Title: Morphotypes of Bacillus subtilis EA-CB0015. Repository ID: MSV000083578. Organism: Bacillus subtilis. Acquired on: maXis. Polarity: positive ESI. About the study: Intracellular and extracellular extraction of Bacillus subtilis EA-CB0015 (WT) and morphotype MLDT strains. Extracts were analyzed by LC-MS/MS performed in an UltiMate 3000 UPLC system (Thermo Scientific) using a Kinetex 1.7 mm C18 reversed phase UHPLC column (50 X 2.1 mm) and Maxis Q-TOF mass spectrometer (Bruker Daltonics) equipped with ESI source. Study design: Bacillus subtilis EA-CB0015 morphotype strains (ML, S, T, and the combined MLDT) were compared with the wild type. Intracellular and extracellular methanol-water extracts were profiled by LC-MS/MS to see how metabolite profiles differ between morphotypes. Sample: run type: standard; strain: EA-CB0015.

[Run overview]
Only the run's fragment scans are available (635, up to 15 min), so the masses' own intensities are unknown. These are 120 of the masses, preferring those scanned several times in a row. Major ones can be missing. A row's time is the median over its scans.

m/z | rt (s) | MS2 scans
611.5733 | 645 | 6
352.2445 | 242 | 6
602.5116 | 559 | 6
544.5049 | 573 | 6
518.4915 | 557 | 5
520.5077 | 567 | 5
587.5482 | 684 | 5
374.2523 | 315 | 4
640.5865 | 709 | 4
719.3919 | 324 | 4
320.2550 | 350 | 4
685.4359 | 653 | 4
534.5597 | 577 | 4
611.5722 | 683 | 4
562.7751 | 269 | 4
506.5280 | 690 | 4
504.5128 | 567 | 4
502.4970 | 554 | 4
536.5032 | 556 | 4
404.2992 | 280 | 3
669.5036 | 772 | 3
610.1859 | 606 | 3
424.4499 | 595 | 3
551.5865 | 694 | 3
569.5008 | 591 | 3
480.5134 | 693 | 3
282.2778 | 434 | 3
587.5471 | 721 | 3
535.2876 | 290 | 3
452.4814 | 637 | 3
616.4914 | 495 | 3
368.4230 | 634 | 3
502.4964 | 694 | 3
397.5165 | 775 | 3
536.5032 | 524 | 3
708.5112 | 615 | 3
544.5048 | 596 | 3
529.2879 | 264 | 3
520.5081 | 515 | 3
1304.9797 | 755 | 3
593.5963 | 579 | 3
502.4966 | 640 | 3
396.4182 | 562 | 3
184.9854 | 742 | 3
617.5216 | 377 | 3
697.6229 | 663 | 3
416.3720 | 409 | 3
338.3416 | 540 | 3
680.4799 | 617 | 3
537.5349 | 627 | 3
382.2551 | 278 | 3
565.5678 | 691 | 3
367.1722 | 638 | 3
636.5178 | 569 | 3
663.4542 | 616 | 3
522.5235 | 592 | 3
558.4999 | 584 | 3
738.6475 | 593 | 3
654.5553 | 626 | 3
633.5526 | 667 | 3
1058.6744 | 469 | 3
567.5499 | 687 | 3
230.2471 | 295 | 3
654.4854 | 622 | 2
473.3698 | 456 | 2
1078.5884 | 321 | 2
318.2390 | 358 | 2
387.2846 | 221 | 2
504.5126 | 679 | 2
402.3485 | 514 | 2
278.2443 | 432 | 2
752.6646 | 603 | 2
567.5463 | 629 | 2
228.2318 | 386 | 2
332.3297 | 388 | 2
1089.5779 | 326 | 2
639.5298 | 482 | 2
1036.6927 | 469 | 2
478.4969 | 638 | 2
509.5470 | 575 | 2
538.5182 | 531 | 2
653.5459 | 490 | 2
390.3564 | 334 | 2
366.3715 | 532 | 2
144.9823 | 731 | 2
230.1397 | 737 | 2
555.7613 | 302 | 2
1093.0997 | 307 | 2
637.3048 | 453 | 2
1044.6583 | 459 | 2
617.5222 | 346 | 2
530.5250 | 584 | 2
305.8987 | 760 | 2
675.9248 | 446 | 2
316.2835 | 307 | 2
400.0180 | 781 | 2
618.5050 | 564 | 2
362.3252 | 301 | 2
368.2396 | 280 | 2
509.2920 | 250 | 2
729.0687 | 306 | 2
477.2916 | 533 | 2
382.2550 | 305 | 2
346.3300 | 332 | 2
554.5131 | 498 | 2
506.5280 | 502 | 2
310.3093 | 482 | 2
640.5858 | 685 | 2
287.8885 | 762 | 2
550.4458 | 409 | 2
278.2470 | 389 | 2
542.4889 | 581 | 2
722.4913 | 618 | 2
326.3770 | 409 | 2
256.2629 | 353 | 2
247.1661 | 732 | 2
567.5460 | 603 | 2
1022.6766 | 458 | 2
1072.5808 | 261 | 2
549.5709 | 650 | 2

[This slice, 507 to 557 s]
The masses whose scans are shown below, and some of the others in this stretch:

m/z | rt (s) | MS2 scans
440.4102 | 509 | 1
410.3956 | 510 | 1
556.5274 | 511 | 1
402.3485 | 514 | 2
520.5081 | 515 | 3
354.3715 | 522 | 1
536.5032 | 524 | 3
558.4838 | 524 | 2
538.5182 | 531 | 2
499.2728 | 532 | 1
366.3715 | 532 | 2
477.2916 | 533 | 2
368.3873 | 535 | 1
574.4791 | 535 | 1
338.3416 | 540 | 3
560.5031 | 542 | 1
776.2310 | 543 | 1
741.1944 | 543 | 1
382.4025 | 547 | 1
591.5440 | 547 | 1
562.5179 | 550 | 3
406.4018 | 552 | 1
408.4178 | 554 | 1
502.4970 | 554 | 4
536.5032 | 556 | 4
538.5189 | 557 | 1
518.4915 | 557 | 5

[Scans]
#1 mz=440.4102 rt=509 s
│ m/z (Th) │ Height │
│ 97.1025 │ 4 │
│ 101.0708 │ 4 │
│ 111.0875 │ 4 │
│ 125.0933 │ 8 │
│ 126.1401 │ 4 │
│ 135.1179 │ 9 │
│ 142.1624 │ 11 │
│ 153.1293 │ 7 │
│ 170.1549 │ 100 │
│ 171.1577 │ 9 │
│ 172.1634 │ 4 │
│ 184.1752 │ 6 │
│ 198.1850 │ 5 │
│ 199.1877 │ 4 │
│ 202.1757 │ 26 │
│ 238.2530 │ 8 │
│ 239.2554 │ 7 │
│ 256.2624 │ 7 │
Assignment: Tentatively the lipid Cer 27:1;O2 (C27H53NO3, [M+H]+). Confidence 0.57.
Annotated peaks:
256.2624 C16H34NO+
238.2530 C16H32N+
198.1850 C12H24NO+
170.1549 C10H20NO+
153.1293 C10H17O+
135.1179 C10H15+

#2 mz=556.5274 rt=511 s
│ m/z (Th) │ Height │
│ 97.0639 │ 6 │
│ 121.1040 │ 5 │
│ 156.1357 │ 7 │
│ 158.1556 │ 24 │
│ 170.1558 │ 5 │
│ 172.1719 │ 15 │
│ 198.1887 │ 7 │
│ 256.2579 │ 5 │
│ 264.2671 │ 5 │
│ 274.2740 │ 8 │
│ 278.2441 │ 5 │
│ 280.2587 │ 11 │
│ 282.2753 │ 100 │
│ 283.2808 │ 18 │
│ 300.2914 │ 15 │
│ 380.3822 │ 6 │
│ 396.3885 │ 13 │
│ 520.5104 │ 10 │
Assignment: Ion formula probably C34H70NO4+. Much of the strong signal is not assigned to this ion.

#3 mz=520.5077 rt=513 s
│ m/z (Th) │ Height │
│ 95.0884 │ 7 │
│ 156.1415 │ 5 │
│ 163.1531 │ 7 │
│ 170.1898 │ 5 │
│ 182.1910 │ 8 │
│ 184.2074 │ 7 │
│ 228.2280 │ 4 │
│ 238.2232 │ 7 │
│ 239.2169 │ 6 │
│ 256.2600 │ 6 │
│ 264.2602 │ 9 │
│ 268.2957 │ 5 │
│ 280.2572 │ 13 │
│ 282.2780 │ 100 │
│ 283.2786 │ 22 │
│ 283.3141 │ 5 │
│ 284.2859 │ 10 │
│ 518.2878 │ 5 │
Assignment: Ion formula probably C34H66NO2+. Confidence 0.75.
Annotated peaks:
282.2780 C18H36NO+
184.2074 C12H26N+
182.1910 C12H24N+
170.1898 C11H24N+

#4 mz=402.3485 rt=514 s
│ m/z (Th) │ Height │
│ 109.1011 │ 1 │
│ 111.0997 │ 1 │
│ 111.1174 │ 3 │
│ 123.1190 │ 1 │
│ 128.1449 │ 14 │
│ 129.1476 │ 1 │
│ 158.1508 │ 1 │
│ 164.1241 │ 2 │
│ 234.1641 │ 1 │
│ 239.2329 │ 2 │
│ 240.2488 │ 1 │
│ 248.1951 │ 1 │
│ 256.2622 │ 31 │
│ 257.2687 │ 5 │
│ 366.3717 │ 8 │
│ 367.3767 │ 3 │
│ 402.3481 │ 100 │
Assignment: Ranked ion formulas (unconfirmed): C23H49NO2P+ 0.09. Losses from the precursor: HCl to 366.3717. Low-mass fragments fit 128.1449 C8H18N+, 111.1174 C8H15+.

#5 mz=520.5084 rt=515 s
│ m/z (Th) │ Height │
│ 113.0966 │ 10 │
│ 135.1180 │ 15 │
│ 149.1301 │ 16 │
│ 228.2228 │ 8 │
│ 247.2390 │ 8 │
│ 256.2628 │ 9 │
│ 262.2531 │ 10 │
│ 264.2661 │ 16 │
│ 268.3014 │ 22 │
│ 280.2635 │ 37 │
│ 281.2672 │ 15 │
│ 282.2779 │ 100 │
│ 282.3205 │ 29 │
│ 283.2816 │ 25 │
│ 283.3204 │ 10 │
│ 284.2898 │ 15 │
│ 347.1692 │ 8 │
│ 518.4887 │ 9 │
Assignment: Ion formula probably C34H66NO2+. Confidence 0.89.
Annotated peaks:
282.2779 C18H36NO+
280.2635 C18H34NO+
268.3014 C18H38N+
262.2531 C18H32N+
256.2628 C16H34NO+
135.1180 C10H15+
113.0966 C7H13O+

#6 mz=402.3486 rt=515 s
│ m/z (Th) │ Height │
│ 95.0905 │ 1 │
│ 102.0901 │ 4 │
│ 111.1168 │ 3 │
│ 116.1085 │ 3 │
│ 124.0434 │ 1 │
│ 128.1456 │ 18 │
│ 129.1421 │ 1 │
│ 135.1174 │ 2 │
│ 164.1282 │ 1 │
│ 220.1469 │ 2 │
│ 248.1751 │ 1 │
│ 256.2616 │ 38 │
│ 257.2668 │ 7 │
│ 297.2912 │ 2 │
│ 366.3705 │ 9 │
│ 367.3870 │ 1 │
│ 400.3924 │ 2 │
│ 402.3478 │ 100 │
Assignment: Low-mass fragments fit 116.1085 C6H14NO+, 111.1168 C8H15+.

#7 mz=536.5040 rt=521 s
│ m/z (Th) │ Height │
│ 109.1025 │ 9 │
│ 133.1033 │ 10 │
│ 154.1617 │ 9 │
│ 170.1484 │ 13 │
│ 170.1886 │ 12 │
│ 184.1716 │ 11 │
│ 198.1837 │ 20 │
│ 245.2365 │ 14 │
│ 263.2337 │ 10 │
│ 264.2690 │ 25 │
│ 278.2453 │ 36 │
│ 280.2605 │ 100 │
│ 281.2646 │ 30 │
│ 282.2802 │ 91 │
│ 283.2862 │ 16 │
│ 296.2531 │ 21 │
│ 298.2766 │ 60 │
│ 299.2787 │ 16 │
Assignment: Ion formula probably C34H66NO3+.

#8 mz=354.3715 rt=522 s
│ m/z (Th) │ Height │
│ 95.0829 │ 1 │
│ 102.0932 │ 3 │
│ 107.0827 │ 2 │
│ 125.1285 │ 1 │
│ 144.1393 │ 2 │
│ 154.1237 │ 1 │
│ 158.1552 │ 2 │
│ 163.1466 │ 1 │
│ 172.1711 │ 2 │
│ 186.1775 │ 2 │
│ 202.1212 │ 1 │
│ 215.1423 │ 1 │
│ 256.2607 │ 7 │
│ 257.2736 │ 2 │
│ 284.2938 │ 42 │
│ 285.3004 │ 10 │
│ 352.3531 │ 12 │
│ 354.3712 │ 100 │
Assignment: Likely formula C23H47NO ([M+H]+, ion C23H48NO+). Confidence 0.94.
Chance of each structure for C23H47NO [M+H]+:
amylamine-C18:0, CCCCCCCCCCCCCCCCCC(=O)NCCCCC: 0.10
N-(3-methylbutyl)octadecanamide, CCCCCCCCCCCCCCCCCC(=O)NCCC(C)C: 0.08
N-heptylhexadecanamide, CCCCCCCCCCCCCCCC(=O)NCCCCCCC: 0.04
other: 0.78
Annotated peaks:
354.3712 C23H48NO+ (precursor)
284.2938 C18H38NO+ (loss of C5H10)
172.1711 C10H22NO+
158.1552 C9H20NO+
144.1393 C8H18NO+

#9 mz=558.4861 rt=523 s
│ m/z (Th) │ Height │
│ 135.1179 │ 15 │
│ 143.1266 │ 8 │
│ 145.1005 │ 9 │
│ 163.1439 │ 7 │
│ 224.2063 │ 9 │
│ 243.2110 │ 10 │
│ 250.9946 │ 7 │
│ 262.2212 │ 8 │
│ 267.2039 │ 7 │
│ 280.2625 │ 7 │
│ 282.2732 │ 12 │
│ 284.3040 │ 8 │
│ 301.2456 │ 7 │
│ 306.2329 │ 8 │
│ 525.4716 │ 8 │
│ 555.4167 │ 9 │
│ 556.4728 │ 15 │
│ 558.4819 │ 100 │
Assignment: Ion formula probably C34H65NNaO3+. This ion alone may not settle the call.

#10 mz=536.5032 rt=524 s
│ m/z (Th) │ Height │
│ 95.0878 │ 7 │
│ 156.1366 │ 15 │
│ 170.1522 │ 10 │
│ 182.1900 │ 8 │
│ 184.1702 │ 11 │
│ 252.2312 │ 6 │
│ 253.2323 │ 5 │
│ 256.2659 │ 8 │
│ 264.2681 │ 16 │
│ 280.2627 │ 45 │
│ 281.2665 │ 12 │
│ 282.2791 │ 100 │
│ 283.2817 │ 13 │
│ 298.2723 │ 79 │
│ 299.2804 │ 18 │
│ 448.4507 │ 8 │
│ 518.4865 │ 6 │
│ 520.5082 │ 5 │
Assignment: Likely formula C34H65NO3 ([M+H]+, ion C34H66NO3+). Confidence 0.73.
Annotated peaks:
448.4507 C30H58NO+ (loss of C4H8O2)
298.2723 C18H36NO2+
282.2791 C18H36NO+
280.2627 C18H34NO+
264.2681 C18H34N+
256.2659 C16H34NO+
252.2312 C16H30NO+
184.1702 C11H22NO+
182.1900 C12H24N+

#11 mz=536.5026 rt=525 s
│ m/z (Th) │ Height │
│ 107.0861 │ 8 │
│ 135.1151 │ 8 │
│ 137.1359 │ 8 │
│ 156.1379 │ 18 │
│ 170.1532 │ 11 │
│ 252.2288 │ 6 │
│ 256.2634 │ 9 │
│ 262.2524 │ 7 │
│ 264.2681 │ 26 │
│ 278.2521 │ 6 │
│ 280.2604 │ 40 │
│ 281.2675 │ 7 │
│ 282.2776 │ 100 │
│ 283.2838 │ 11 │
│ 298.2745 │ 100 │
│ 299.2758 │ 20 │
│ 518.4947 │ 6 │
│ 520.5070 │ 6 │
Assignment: Likely formula C34H65NO3 ([M+H]+, ion C34H66NO3+). Confidence 0.78.
Annotated peaks:
518.4947 C34H64NO2+ (loss of H2O)
298.2745 C18H36NO2+
282.2776 C18H36NO+
264.2681 C18H34N+
262.2524 C18H32N+
256.2634 C16H34NO+
170.1532 C10H20NO+
156.1379 C9H18NO+
107.0861 C8H11+

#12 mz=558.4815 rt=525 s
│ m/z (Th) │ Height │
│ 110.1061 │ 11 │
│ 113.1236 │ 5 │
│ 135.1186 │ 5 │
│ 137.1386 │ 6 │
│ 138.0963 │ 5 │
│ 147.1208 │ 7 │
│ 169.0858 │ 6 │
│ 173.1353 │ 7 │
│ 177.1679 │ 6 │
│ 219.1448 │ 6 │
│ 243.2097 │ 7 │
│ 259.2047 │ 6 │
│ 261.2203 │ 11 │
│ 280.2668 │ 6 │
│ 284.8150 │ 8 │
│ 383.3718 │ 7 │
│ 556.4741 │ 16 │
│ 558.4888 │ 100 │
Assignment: Comes out with scan 10, and together they fit one molecule, C34H65NO3, as [M+H]+ there and [M+Na]+ here. So this ion is probably C34H65NNaO3+.

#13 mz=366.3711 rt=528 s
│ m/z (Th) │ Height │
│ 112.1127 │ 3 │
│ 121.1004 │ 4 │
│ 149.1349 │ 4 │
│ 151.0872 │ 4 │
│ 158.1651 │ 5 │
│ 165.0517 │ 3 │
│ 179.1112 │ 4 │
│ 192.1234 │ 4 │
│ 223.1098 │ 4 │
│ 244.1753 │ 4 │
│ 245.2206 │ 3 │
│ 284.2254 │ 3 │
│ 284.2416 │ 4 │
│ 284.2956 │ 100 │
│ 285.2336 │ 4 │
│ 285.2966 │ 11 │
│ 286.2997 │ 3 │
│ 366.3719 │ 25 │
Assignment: Likely N-cyclohexyloctadecanamide, CCCCCCCCCCCCCCCCCC(=O)NC1CCCCC1 or a close isomer (C24H47NO, [M+H]+). A better scan would help confirm this. Confidence 0.73.
Annotated peaks:
366.3719 C24H48NO+ (precursor)
284.2956 C18H38NO+ (loss of C6H10)
121.1004 C9H13+

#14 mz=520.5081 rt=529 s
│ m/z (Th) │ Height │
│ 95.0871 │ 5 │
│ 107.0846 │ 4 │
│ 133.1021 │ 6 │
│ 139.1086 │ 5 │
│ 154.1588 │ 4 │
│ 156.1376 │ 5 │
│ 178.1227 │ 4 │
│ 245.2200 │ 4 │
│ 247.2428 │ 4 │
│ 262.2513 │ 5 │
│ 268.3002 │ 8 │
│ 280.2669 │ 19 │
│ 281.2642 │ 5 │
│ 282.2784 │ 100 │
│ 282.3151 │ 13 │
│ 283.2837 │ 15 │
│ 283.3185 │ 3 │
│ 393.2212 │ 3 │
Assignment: Ion formula probably C34H66NO2+. Confidence 0.57.
Annotated peaks:
282.3151 C19H40N+
282.2784 C18H36NO+
268.3002 C18H38N+
262.2513 C18H32N+
178.1227 C11H16NO+
156.1376 C9H18NO+
133.1021 C10H13+
95.0871 C7H11+

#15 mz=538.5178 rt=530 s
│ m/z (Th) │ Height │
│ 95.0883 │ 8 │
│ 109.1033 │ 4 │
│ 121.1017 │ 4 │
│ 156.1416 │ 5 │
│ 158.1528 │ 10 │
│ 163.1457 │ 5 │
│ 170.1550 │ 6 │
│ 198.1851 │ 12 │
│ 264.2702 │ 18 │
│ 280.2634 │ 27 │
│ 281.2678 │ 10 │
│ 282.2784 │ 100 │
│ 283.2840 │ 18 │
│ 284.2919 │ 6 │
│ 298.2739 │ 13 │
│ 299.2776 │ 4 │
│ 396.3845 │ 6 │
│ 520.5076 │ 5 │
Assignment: Likely formula C34H67NO3 ([M+H]+, ion C34H68NO3+). Confidence 0.82.
Annotated peaks:
520.5076 C34H66NO2+ (loss of H2O)
396.3845 C25H50NO2+
298.2739 C18H36NO2+
282.2784 C18H36NO+
280.2634 C18H34NO+
264.2702 C18H34N+
198.1851 C12H24NO+
170.1550 C10H20NO+
121.1017 C9H13+

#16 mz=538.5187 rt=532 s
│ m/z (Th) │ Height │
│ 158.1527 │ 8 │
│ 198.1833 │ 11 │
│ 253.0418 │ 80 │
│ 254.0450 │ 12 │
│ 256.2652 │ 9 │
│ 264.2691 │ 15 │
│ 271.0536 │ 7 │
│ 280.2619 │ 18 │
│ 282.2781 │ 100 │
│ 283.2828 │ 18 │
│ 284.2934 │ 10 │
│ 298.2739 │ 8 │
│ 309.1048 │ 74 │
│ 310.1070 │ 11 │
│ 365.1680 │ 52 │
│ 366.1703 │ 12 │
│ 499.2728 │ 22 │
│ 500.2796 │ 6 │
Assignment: Likely formula C34H67NO3 ([M+H]+, ion C34H68NO3+). Much of the strong signal is not assigned to this ion.

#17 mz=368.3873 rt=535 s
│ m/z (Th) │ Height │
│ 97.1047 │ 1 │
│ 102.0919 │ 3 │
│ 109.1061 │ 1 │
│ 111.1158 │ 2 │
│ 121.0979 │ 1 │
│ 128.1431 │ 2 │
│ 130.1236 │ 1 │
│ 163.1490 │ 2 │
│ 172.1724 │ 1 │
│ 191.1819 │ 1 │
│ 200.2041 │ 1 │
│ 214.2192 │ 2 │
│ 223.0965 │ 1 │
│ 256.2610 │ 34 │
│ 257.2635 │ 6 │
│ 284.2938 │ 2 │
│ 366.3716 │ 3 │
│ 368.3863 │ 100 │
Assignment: Ion formula probably C24H50NO+.

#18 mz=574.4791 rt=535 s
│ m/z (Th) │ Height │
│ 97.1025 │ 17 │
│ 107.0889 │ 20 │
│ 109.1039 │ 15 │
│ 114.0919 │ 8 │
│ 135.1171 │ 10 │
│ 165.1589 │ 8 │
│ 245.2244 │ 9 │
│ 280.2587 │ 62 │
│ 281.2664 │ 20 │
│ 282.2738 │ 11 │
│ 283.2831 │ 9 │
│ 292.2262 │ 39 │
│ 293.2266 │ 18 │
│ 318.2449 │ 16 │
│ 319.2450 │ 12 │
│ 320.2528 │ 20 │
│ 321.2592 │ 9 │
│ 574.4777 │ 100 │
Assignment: Low-mass fragments fit 135.1171 C10H15+, 97.1025 C7H13+.

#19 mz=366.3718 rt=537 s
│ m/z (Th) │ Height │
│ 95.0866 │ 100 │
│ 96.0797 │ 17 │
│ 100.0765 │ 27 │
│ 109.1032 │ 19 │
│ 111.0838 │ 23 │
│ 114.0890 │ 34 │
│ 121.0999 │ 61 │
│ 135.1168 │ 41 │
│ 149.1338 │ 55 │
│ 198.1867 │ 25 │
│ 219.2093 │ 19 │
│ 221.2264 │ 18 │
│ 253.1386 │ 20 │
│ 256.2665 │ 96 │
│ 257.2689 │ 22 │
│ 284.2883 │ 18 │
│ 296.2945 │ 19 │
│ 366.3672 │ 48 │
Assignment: Ion formula probably C24H48NO+. Confidence 0.58.
Annotated peaks:
296.2945 C19H38NO+ (loss of C5H10)
256.2665 C16H34NO+
221.2264 C16H29+
198.1867 C12H24NO+
149.1338 C11H17+
135.1168 C10H15+
100.0765 C5H10NO+
96.0797 C6H10N+
95.0866 C7H11+

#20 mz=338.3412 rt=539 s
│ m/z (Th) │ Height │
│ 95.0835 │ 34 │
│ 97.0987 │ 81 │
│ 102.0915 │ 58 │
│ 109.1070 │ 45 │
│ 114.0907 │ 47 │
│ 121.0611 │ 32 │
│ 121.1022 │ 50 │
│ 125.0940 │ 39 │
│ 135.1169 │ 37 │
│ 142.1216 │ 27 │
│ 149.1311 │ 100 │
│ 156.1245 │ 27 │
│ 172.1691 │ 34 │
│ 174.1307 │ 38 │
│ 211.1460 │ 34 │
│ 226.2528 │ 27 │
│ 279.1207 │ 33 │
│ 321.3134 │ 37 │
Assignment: Likely formula C22H43NO ([M+H]+, ion C22H44NO+).

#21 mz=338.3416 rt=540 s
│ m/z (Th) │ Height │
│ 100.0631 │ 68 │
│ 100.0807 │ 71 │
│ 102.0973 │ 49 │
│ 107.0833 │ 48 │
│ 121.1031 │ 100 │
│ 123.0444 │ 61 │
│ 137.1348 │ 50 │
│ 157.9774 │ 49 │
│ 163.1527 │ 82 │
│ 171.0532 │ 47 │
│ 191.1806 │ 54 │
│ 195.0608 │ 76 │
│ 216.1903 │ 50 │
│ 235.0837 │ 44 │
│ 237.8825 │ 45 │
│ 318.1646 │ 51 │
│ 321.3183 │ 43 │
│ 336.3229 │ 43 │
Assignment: Ion formula probably C22H44NO+. Much of the strong signal is not assigned to this ion.

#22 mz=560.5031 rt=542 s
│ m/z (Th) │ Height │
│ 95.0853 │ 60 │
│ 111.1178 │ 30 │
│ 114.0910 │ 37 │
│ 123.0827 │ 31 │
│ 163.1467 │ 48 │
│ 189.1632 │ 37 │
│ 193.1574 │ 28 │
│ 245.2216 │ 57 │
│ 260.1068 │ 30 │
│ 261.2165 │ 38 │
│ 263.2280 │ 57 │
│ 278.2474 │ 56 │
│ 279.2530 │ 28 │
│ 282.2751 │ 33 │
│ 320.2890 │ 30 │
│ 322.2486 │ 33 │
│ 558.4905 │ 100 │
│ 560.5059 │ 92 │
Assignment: Low-mass fragments fit 111.1178 C8H15+.

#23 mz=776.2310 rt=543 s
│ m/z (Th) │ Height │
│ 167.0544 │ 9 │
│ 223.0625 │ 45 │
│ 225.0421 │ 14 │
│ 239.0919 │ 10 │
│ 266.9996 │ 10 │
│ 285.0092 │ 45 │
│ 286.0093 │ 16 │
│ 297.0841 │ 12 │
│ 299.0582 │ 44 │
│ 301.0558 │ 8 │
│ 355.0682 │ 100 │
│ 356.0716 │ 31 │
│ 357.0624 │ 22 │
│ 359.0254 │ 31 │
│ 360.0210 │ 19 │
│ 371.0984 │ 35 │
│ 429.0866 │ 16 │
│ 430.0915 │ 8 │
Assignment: Likely siloxane background ion. A better scan would help confirm this. Confidence 0.93.

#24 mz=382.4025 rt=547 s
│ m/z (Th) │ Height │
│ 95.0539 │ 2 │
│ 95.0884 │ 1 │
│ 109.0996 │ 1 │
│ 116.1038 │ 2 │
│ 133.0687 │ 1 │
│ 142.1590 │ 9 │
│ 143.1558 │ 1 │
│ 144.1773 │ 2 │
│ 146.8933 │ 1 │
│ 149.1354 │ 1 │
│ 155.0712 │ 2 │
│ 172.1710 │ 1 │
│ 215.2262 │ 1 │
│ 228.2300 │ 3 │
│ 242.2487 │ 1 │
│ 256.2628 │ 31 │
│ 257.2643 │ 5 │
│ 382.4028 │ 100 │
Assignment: Likely formula C25H51NO ([M+H]+, ion C25H52NO+). Confidence 0.92. Likely class: Fatty Acyls.
Chance of each structure for C25H51NO [M+H]+:
N-nonylhexadecanamide, CCCCCCCCCCCCCCCC(=O)NCCCCCCCCC: 0.24
N-(7-methyloctyl)hexadecanamide, CCCCCCCCCCCCCCCC(=O)NCCCCCCC(C)C: 0.15
other: 0.61
Annotated peaks:
382.4028 C25H52NO+ (precursor)
256.2628 C16H34NO+
242.2487 C15H32NO+
142.1590 C9H20N+

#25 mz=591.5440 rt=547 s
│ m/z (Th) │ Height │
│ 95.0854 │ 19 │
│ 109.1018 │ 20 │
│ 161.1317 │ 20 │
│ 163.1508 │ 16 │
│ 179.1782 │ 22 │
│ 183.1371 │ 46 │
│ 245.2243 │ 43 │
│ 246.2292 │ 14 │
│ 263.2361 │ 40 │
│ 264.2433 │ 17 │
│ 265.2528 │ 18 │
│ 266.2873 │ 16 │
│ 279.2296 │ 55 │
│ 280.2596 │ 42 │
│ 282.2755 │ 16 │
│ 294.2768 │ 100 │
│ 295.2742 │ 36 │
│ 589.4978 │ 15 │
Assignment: Ion formula probably C37H71N2O3+. This ion alone may not settle the call. Confidence 0.57.
Annotated peaks:
295.2742 C18H35N2O+
266.2873 C18H36N+
265.2528 C18H33O+
245.2243 C13H29N2O2+
183.1371 C11H19O2+
161.1317 C12H17+
109.1018 C8H13+
95.0854 C7H11+

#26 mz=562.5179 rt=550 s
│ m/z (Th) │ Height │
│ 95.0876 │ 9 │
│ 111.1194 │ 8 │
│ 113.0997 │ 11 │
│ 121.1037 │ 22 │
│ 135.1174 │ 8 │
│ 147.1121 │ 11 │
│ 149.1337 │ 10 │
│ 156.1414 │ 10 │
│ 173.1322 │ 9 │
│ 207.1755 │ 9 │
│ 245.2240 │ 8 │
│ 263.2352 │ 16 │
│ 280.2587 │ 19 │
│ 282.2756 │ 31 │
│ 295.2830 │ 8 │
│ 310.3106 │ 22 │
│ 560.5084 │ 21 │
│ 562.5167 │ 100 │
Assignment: Low-mass fragments fit 149.1337 C11H17+, 147.1121 C6H15N2O2+, 135.1174 C10H15+.

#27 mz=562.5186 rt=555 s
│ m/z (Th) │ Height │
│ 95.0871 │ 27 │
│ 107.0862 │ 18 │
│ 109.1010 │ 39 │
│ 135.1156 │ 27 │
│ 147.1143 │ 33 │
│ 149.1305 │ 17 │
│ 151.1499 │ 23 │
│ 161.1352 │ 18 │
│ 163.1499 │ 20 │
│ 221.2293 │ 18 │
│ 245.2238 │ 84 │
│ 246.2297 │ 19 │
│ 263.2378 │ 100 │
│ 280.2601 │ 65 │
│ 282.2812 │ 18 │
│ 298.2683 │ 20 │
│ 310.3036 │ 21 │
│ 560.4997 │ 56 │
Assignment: Ion formula probably C36H68NO3+.

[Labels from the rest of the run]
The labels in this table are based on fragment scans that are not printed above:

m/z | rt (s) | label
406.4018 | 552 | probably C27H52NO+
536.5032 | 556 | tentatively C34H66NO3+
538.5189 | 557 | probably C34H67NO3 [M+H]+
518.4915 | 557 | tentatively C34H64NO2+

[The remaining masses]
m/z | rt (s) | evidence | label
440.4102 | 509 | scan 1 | tentatively Cer 27:1;O2, C27H53NO3 [M+H]+
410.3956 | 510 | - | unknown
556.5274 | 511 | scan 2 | tentatively C34H70NO4+ (the spectrum may be mixed)
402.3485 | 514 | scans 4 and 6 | unknown
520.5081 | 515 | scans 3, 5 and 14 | tentatively C34H66NO2+
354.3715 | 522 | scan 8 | probably C23H47NO [M+H]+
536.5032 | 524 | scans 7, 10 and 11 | probably C34H65NO3 [M+H]+
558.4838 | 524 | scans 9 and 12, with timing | probably [M+Na]+ of the molecule that gives 536.5032 (C34H65NO3)
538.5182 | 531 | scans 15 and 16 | probably C34H67NO3 [M+H]+
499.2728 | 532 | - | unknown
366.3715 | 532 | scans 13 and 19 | likely N-cyclohexyloctadecanamide or an isomer, C24H47NO [M+H]+, usually a lab contaminant
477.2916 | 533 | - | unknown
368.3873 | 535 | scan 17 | tentatively C24H50NO+
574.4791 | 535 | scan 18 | unknown
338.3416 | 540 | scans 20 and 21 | probably C22H43NO [M+H]+
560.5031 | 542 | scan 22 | unknown
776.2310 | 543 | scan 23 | probably a siloxane background ion
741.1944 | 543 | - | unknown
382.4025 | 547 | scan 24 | probably C25H51NO [M+H]+
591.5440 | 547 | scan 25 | tentatively C37H71N2O3+
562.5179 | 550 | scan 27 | tentatively C36H68NO3+
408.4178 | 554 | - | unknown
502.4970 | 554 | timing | probably [M+H-2H2O]+ of the molecule that gives 538.5189 (C34H67NO3)

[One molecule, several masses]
- At 524 s, 2 masses probably come from one molecule, C34H65NO3: 536.5032 [M+H]+ and 558.4838 [M+Na]+.
- At 557 s, 2 masses probably come from one molecule, C34H67NO3: 538.5189 [M+H]+ and 502.4970 [M+H-2H2O]+.